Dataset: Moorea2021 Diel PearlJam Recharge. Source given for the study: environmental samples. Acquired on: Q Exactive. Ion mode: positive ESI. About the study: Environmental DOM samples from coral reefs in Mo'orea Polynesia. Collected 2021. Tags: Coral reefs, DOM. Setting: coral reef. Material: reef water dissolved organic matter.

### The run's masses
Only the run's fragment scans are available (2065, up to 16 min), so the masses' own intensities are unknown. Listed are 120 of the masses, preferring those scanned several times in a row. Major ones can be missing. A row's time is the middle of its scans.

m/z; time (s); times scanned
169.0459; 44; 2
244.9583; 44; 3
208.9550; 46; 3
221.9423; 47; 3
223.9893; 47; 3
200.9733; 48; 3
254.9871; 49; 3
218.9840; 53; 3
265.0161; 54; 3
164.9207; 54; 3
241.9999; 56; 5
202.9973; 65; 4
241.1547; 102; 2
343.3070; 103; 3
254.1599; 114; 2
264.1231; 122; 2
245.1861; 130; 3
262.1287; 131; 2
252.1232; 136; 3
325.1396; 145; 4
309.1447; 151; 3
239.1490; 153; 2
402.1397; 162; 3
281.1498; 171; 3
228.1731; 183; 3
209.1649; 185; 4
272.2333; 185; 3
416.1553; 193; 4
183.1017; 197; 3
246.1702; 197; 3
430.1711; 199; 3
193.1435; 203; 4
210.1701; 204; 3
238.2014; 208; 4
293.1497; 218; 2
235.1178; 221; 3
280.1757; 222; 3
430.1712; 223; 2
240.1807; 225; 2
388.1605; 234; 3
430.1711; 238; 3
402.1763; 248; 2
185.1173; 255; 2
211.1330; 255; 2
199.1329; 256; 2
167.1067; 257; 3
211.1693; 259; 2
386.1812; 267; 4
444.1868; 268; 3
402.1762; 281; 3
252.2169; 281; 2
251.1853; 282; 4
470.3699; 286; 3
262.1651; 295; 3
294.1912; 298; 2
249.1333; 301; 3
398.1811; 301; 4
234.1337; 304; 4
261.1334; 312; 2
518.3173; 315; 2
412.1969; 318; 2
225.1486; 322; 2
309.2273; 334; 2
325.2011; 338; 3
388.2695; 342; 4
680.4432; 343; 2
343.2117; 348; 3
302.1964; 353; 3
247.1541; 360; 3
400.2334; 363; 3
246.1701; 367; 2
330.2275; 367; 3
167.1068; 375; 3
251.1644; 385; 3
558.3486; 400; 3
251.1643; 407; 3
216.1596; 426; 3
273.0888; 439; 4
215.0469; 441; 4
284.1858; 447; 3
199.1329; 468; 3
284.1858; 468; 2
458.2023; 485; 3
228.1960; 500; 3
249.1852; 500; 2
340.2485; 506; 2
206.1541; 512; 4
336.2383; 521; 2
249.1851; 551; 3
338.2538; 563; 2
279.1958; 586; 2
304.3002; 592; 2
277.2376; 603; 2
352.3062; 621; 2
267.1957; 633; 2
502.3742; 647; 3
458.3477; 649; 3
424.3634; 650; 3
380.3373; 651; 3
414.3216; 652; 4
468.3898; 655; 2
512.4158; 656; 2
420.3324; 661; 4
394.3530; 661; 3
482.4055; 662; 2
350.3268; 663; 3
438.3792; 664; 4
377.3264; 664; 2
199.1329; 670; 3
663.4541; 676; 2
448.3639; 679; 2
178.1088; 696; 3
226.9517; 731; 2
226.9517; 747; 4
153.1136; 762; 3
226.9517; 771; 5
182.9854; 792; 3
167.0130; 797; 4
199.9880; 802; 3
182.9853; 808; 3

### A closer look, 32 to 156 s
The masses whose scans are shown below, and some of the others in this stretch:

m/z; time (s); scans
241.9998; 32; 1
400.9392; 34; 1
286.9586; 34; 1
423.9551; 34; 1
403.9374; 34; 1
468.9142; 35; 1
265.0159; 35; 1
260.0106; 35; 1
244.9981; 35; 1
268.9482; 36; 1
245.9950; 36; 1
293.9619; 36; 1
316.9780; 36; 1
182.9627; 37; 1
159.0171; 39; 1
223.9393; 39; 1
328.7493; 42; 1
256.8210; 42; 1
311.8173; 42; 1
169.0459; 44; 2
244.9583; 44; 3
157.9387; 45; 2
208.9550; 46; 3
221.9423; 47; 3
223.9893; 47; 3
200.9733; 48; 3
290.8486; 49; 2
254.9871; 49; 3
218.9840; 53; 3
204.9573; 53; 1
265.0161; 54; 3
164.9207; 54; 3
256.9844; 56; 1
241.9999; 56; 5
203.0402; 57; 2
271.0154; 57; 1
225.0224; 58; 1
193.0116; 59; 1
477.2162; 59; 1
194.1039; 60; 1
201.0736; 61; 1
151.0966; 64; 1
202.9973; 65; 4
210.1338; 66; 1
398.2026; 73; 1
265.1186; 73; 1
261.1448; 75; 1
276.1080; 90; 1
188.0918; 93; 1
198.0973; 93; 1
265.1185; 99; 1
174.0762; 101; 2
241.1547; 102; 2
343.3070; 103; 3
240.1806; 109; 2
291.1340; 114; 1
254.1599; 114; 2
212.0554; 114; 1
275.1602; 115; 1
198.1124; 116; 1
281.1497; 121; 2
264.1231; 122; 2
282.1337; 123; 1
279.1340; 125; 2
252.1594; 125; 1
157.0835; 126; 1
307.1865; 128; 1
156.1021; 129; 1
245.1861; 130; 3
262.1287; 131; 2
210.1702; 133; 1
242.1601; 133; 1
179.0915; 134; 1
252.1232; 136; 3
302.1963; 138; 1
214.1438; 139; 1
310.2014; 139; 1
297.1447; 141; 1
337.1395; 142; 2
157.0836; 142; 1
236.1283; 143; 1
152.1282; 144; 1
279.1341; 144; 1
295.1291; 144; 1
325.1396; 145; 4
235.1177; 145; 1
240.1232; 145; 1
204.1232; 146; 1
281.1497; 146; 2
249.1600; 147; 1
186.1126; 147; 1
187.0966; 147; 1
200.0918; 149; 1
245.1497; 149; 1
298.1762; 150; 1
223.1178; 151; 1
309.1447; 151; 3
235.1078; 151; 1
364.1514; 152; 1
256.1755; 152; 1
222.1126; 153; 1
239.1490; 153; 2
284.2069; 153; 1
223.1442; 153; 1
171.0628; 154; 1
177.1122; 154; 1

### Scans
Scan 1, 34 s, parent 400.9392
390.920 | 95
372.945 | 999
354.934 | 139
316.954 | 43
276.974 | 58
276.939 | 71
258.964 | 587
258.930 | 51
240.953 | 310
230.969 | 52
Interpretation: Likely inorganic or metal-containing ion.

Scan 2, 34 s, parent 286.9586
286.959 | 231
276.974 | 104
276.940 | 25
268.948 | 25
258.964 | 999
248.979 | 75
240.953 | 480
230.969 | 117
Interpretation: Likely inorganic or metal-containing ion.

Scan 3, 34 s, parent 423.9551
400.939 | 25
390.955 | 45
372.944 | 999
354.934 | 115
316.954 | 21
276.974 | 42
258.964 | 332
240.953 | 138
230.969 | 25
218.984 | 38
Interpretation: Likely inorganic or metal-containing ion.

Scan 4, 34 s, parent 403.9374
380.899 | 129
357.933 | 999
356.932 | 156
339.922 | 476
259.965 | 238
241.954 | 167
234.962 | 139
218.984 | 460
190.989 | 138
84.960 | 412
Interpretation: Likely inorganic or metal-containing ion.

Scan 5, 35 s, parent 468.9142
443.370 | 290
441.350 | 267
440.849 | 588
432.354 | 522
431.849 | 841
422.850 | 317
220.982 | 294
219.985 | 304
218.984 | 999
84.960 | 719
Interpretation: Likely inorganic or metal-containing ion. A better scan would help confirm this.

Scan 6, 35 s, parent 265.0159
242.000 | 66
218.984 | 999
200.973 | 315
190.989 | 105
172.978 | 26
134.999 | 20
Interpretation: Likely metal adduct ion.

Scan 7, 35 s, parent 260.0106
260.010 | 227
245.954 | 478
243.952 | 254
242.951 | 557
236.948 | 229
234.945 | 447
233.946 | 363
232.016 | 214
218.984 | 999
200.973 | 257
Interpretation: Likely inorganic or metal-containing ion.

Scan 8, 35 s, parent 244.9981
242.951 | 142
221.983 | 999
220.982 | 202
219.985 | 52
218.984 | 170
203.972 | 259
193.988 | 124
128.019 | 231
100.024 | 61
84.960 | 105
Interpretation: Likely inorganic or metal-containing ion.

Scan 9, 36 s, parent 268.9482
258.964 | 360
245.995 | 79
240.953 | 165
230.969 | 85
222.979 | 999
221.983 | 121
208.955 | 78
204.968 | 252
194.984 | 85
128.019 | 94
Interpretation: Likely inorganic or metal-containing ion.

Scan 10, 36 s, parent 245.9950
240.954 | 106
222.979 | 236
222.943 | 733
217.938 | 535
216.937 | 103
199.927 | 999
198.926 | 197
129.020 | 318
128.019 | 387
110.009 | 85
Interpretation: Likely inorganic or metal-containing ion.

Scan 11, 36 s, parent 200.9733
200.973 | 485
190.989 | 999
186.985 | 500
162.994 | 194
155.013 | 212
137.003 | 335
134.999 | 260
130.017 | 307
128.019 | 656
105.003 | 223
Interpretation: Probably not a sample metabolite as such: calcium adduct ion, CaC8H3NO3+. A better scan would help confirm this.

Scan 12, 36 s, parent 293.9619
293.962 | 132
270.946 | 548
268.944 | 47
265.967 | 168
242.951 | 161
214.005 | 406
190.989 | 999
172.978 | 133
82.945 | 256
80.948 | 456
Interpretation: Likely inorganic or metal-containing ion.

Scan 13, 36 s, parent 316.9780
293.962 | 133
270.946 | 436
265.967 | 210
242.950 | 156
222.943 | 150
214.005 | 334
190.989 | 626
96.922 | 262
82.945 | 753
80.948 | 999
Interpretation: Likely inorganic or metal-containing ion.

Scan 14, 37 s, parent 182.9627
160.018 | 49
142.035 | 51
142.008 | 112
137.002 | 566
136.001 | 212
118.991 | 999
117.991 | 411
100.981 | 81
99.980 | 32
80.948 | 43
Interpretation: Likely inorganic or metal-containing ion. A better scan would help confirm this.

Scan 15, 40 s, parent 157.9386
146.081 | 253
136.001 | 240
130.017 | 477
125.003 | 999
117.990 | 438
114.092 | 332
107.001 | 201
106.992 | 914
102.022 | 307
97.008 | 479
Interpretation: Likely inorganic or metal-containing ion. A better scan would help confirm this.

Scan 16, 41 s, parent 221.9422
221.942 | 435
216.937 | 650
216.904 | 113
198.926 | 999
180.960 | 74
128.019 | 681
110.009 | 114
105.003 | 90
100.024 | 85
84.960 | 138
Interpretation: Likely metal adduct ion.

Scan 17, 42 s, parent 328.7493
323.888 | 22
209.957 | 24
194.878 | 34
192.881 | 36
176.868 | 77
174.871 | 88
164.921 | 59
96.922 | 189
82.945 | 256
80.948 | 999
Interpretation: Likely inorganic or metal-containing ion.

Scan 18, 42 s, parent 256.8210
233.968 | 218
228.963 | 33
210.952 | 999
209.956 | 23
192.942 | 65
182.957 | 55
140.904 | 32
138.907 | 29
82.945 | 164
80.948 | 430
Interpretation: Likely inorganic or metal-containing ion.

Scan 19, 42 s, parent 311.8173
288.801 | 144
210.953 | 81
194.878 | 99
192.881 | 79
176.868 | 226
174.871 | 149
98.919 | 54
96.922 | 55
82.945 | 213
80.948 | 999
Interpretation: Likely inorganic or metal-containing ion.

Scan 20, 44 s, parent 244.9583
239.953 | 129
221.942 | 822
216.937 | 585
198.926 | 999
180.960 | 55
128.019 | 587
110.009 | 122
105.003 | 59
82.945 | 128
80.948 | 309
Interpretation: Likely inorganic or metal-containing ion.

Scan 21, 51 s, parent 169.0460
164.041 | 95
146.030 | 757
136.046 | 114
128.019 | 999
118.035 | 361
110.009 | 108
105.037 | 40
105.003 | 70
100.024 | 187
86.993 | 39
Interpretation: Probably not a sample metabolite as such: magnesium adduct ion, MgC5H9N2O3+.

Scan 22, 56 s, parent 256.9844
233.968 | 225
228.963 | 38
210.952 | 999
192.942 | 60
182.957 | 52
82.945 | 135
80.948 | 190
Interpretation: Likely inorganic or metal-containing ion.

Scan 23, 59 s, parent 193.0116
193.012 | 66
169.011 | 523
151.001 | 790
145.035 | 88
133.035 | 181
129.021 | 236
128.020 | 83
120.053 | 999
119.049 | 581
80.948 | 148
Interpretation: Precursor loses C2H2O to 151.001.

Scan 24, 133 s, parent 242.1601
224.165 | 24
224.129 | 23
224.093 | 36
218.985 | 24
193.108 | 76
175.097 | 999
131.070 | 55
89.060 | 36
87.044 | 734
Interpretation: C9H24NO6+; most likely C9H20O6 as [M+NH4]+. No structure assigned.
Peak formulas, by exact mass: 193.108 = C8H17O5+ | 175.097 = C8H15O4+ | 131.070 = C6H11O3+ | 87.044 = C4H7O2+

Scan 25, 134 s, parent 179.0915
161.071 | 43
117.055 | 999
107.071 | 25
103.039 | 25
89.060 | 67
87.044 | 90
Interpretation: C7H15O5+; most likely C7H14O5 as [M+H]+. No structure assigned.
Structure candidates for C7H14O5 [M+H]+, most likely first: 2-(2-hydroxyethoxy)ethyl 2-methoxyacetate, COCC(=O)OCCOCCO 17% | none of these 83%
Peak formulas, by exact mass: 117.055 = C5H9O3+ (loss of C2H6O2) | 89.060 = C4H9O2+ (loss of C3H6O3) | 87.044 = C4H7O2+ (loss of C3H8O3)

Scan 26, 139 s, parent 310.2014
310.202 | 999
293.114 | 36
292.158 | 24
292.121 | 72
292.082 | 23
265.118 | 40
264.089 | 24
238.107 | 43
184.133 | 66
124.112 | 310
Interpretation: Ion formula C17H28NO4+; adduct and structure open.
Peak formulas, by exact mass: 310.202 = C17H28NO4+ precursor | 238.107 = C12H16NO4+ (loss of C5H12) | 184.133 = C10H18NO2+ (loss of C7H10O2) | 124.112 = C8H14N+ (loss of C9H14O4)

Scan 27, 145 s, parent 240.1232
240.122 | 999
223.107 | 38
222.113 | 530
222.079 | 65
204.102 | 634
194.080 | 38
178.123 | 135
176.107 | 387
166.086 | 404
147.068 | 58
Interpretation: C12H18NO4+; most likely C12H17NO4 as [M+H]+. No structure assigned.
Peak formulas, by exact mass: 240.122 = C12H18NO4+ precursor | 222.113 = C12H16NO3+ (loss of H2O) | 204.102 = C12H14NO2+ (loss of 2 H2O) | 178.123 = C11H16NO+ (loss of CH2O3) | 176.107 = C11H14NO+ (loss of CH2O2 + H2O) | 166.086 = C9H12NO2+ (loss of C3H6O2)

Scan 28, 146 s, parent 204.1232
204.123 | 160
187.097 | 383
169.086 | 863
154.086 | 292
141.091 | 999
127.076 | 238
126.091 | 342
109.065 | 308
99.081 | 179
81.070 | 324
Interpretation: Ion formula C9H18NO4+; adduct and structure open.
Peak formulas, by exact mass: 204.123 = C9H18NO4+ precursor | 187.097 = C9H15O4+ (loss of NH3) | 169.086 = C9H13O3+ (loss of H2O + NH3) | 154.086 = C8H12NO2+ | 141.091 = C8H13O2+ (loss of CH5NO2) | 127.076 = C7H11O2+ (loss of C2H7NO2) | 109.065 = C7H9O+ | 99.081 = C6H11O+ (loss of C3H7NO3) | 81.070 = C6H9+ (loss of C3H9NO4)

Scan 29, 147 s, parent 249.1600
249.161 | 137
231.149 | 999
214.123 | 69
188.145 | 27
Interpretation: C14H21N2O2+; most likely C14H20N2O2 as [M+H]+. No structure assigned.
Peak formulas, by exact mass: 249.161 = C14H21N2O2+ precursor | 231.149 = C14H19N2O+ (loss of H2O) | 214.123 = C14H16NO+ (loss of H2O + NH3)

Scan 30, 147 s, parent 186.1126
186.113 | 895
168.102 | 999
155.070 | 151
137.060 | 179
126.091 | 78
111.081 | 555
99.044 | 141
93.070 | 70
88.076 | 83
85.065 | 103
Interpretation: Ion formula C9H16NO3+; adduct and structure open.
Peak formulas, by exact mass: 186.113 = C9H16NO3+ precursor | 168.102 = C9H14NO2+ (loss of H2O) | 155.070 = C8H11O3+ (loss of CH5N) | 137.060 = C8H9O2+ | 126.091 = C7H12NO+ (loss of C2H4O2) | 111.081 = C7H11O+ (loss of C2H5NO2) | 99.044 = C5H7O2+ (loss of C4H9NO) | 93.070 = C7H9+ (loss of C2H7NO3) | 88.076 = C4H10NO+ (loss of C5H6O2) | 85.065 = C5H9O+ (loss of C4H7NO2)

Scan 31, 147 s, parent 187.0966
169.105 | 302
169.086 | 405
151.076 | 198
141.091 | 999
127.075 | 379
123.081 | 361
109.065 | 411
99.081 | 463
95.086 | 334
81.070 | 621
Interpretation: Ion formula C9H15O4+; adduct and structure open.
Peak formulas, by exact mass: 169.086 = C9H13O3+ (loss of H2O) | 151.076 = C9H11O2+ (loss of 2 H2O) | 141.091 = C8H13O2+ (loss of CH2O2) | 127.075 = C7H11O2+ (loss of C2H4O2) | 123.081 = C8H11O+ (loss of CH2O2 + H2O) | 109.065 = C7H9O+ (loss of C2H6O3) | 99.081 = C6H11O+ (loss of C3H4O3) | 95.086 = C7H11+ (loss of C2H4O4) | 81.070 = C6H9+ (loss of C3H6O4)

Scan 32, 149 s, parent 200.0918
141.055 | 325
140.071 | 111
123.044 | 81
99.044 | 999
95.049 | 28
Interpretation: Ion formula C9H14NO4+; adduct and structure open.
Peak formulas, by exact mass: 141.055 = C7H9O3+ (loss of C2H5NO) | 140.071 = C7H10NO2+ (loss of C2H4O2) | 123.044 = C7H7O2+ (loss of C2H7NO2) | 99.044 = C5H7O2+ (loss of C4H7NO2)

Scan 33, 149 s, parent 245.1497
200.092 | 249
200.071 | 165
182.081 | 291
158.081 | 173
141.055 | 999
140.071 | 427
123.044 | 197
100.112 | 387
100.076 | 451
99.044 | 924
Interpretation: Ion formula C11H21N2O4+; adduct and structure open.
Peak formulas, by exact mass: 200.092 = C9H14NO4+ (loss of C2H7N) | 182.081 = C9H12NO3+ | 158.081 = C7H12NO3+ (loss of C4H9NO) | 141.055 = C7H9O3+ (loss of C4H12N2O) | 140.071 = C7H10NO2+ (loss of C4H11NO2) | 123.044 = C7H7O2+ | 100.112 = C6H14N+ (loss of C5H7NO4) | 100.076 = C5H10NO+ (loss of C6H11NO3) | 99.044 = C5H7O2+ (loss of C6H14N2O2)

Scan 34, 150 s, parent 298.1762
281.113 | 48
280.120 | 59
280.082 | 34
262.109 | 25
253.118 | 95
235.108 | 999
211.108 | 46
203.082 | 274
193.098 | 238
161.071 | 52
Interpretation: Ion formula probably C14H24N3O4+.
Peak formulas, by exact mass: 253.118 = C12H17N2O4+ (loss of C2H7N) | 235.108 = C12H15N2O3+ | 211.108 = C10H15N2O3+ (loss of C4H9NO) | 203.082 = C11H11N2O2+ | 193.098 = C10H13N2O2+ (loss of C4H11NO2) | 161.071 = C9H9N2O+

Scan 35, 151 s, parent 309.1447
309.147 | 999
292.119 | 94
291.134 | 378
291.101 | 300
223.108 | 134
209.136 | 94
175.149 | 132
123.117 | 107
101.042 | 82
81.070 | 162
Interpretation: Ion formula C15H21N2O5+; adduct and structure open.
Peak formulas, by exact mass: 309.147 = C15H21N2O5+ precursor | 292.119 = C15H18NO5+ (loss of NH3) | 291.134 = C15H19N2O4+ (loss of H2O) | 223.108 = C11H15N2O3+ (loss of C4H6O2) | 175.149 = C13H19+ (loss of C2H2N2O5) | 123.117 = C9H15+ (loss of C6H6N2O5) | 81.070 = C6H9+

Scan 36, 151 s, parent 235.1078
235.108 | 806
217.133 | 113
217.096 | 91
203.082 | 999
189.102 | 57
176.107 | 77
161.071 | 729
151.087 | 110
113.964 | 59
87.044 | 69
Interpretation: Ion formula C12H15N2O3+; adduct and structure open.
Peak formulas, by exact mass: 235.108 = C12H15N2O3+ precursor | 203.082 = C11H11N2O2+ (loss of CH4O) | 189.102 = C11H13N2O+ (loss of CH2O2) | 176.107 = C11H14NO+ (loss of CHNO2) | 161.071 = C9H9N2O+ (loss of C3H6O2) | 151.087 = C8H11N2O+ (loss of C4H4O2) | 87.044 = C4H7O2+ (loss of C8H8N2O)

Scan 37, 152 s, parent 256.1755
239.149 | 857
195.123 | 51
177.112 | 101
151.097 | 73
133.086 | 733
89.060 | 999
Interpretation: pentaethylene glycol, OCCOCCOCCOCCOCCO; C10H22O6, [M+NH4]+. No standard was run. Likely class: Organooxygen compounds.
Structure candidates for C10H22O6 [M+NH4]+, most likely first: pentaethylene glycol, OCCOCCOCCOCCOCCO 91% | none of these 9%
Peak formulas, by exact mass: 239.149 = C10H23O6+ (loss of NH3) | 195.123 = C8H19O5+ (piece *OCCOCCOCCOCCO) | 177.112 = C8H17O4+ (piece *CCOCCOCCOCCO) | 151.097 = C6H15O4+ (piece *OCCOCCOCCO) | 133.086 = C6H13O3+ (piece *CCOCCOCCO) | 89.060 = C4H9O2+ (piece *CCOCCO)

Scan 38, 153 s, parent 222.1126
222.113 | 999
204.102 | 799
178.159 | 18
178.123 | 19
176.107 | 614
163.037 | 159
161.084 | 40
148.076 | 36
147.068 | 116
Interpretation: C12H16NO3+; most likely C12H15NO3 as [M+H]+. No structure assigned.
Peak formulas, by exact mass: 222.113 = C12H16NO3+ precursor | 204.102 = C12H14NO2+ (loss of H2O) | 176.107 = C11H14NO+ (loss of CH2O2) | 148.076 = C9H10NO+ (loss of C3H6O2) | 147.068 = C9H9NO+•

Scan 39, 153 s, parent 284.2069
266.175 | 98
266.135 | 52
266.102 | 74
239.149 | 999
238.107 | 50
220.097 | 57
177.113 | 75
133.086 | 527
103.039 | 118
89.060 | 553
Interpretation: C12H30NO6+; most likely C12H26O6 as [M+NH4]+. No structure assigned. Likely class: Organooxygen compounds.
Structure candidates for C12H26O6 [M+NH4]+, most likely first: 3,6,9,12,15-Pentaoxaheptadecan-1-ol, CCOCCOCCOCCOCCOCCO 41% | none of these 59%
Peak formulas, by exact mass: 239.149 = C10H23O6+ (loss of C2H7N) | 133.086 = C6H13O3+ | 103.039 = C4H7O3+ | 89.060 = C4H9O2+

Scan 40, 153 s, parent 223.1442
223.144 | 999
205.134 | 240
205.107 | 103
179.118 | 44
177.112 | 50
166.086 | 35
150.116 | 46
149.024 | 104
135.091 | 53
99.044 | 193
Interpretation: Ion formula C12H19N2O2+; adduct and structure open.
Peak formulas, by exact mass: 223.144 = C12H19N2O2+ precursor | 205.134 = C12H17N2O+ (loss of H2O) | 179.118 = C10H15N2O+ (loss of C2H4O) | 166.086 = C9H12NO2+ (loss of C3H7N) | 150.116 = C9H14N2+• | 135.091 = C8H11N2+ (loss of C4H8O2) | 99.044 = C5H7O2+ (loss of C7H12N2)

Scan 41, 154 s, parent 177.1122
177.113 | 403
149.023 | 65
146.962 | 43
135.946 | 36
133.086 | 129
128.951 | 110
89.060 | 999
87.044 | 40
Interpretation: Ion formula C8H17O4+; adduct and structure open.
Peak formulas, by exact mass: 177.113 = C8H17O4+ precursor | 133.086 = C6H13O3+ (loss of C2H4O) | 89.060 = C4H9O2+ (loss of C4H8O2) | 87.044 = C4H7O2+ (loss of C4H10O2)

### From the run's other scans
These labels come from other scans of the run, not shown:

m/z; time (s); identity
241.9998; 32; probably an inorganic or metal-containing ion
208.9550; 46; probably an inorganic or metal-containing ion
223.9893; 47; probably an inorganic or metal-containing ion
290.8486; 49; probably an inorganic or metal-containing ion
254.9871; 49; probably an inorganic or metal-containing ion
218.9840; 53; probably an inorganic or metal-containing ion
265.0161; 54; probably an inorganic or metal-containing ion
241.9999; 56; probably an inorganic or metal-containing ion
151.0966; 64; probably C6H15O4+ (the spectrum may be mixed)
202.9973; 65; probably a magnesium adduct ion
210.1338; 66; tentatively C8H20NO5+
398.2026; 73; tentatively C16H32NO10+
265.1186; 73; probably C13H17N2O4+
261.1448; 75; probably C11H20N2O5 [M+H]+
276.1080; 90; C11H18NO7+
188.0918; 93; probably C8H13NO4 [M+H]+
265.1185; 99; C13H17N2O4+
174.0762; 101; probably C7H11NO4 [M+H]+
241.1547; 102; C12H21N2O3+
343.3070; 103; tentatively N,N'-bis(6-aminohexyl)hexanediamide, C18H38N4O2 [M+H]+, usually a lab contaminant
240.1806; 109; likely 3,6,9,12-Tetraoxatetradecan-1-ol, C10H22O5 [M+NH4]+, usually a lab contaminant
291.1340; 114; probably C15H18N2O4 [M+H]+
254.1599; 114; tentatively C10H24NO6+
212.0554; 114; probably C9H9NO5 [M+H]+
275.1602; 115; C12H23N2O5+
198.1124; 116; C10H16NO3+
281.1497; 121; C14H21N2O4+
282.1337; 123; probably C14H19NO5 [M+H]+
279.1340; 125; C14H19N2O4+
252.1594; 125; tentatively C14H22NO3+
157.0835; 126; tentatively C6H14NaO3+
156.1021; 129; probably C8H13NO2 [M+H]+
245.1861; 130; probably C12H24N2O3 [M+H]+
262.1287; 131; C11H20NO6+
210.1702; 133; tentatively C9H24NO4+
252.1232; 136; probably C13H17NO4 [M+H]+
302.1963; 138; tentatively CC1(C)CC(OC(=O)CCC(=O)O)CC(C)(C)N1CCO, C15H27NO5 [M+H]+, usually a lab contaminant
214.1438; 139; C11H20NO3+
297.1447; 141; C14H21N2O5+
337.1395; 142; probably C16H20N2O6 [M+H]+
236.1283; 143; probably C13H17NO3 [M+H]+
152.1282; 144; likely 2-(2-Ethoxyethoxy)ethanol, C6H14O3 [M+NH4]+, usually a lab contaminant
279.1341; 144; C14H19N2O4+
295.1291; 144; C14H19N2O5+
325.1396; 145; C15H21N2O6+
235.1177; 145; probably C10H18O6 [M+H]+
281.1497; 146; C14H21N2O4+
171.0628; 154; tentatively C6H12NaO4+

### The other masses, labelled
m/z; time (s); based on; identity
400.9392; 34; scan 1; probably an inorganic or metal-containing ion
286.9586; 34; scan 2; probably an inorganic or metal-containing ion
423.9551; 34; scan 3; probably an inorganic or metal-containing ion
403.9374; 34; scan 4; probably an inorganic or metal-containing ion
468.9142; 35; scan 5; probably an inorganic or metal-containing ion
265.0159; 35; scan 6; probably a metal adduct ion
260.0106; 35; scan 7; probably an inorganic or metal-containing ion
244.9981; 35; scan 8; probably an inorganic or metal-containing ion
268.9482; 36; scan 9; probably an inorganic or metal-containing ion
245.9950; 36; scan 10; probably an inorganic or metal-containing ion
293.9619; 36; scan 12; probably an inorganic or metal-containing ion
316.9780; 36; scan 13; probably an inorganic or metal-containing ion
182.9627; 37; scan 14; probably an inorganic or metal-containing ion
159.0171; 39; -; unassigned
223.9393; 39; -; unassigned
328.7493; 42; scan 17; probably an inorganic or metal-containing ion
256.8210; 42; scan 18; probably an inorganic or metal-containing ion
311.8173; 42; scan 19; probably an inorganic or metal-containing ion
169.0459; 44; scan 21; probably a magnesium adduct ion
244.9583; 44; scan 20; probably an inorganic or metal-containing ion
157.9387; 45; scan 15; probably an inorganic or metal-containing ion
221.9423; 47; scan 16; probably a metal adduct ion
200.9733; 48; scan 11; probably a calcium adduct ion
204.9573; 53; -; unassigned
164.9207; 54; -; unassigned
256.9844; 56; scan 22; probably an inorganic or metal-containing ion
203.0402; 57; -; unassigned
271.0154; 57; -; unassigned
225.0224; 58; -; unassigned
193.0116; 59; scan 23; unassigned
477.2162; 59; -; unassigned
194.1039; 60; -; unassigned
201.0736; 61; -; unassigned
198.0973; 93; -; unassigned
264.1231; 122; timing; probably [M+H-H2O]+ of the molecule that gives 282.1337 (C14H19NO5)
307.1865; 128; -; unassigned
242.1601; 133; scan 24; probably C9H20O6 [M+NH4]+
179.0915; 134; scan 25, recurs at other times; probably C7H14O5 [M+H]+ (perhaps background, or a peak's tail)
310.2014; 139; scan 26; C17H28NO4+
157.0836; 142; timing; probably [M+Na]+ of the molecule that gives 152.1282 (likely 2-(2-Ethoxyethoxy)ethanol), usually a lab contaminant
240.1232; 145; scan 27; probably C12H17NO4 [M+H]+
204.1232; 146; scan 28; C9H18NO4+
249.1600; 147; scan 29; probably C14H20N2O2 [M+H]+
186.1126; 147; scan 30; C9H16NO3+
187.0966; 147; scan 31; C9H15O4+
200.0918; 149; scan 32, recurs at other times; C9H14NO4+ (perhaps background, or a peak's tail)
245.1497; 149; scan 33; C11H21N2O4+
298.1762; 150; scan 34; tentatively C14H24N3O4+
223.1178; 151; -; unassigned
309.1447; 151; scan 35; C15H21N2O5+
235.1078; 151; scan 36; C12H15N2O3+
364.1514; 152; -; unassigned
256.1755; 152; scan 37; pentaethylene glycol, C10H22O6 [M+NH4]+, usually a lab contaminant
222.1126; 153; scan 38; probably C12H15NO3 [M+H]+
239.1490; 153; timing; probably [M+H]+ of the molecule that gives 256.1755 (pentaethylene glycol), usually a lab contaminant
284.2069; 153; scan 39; probably C12H26O6 [M+NH4]+
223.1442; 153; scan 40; C12H19N2O2+
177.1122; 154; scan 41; C8H17O4+

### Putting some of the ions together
- At 123 s, 2 masses probably come from one molecule, C14H19NO5: 282.1337 [M+H]+ and 264.1231 [M+H-H2O]+.
- At 144 s, 2 masses probably come from one molecule, likely 2-(2-Ethoxyethoxy)ethanol (C6H14O3), usually a lab contaminant: 152.1282 [M+NH4]+ and 157.0836 [M+Na]+.
- At 152 s, 2 masses probably come from one molecule, pentaethylene glycol (C10H22O6), usually a lab contaminant: 256.1755 [M+NH4]+ and 239.1490 [M+H]+.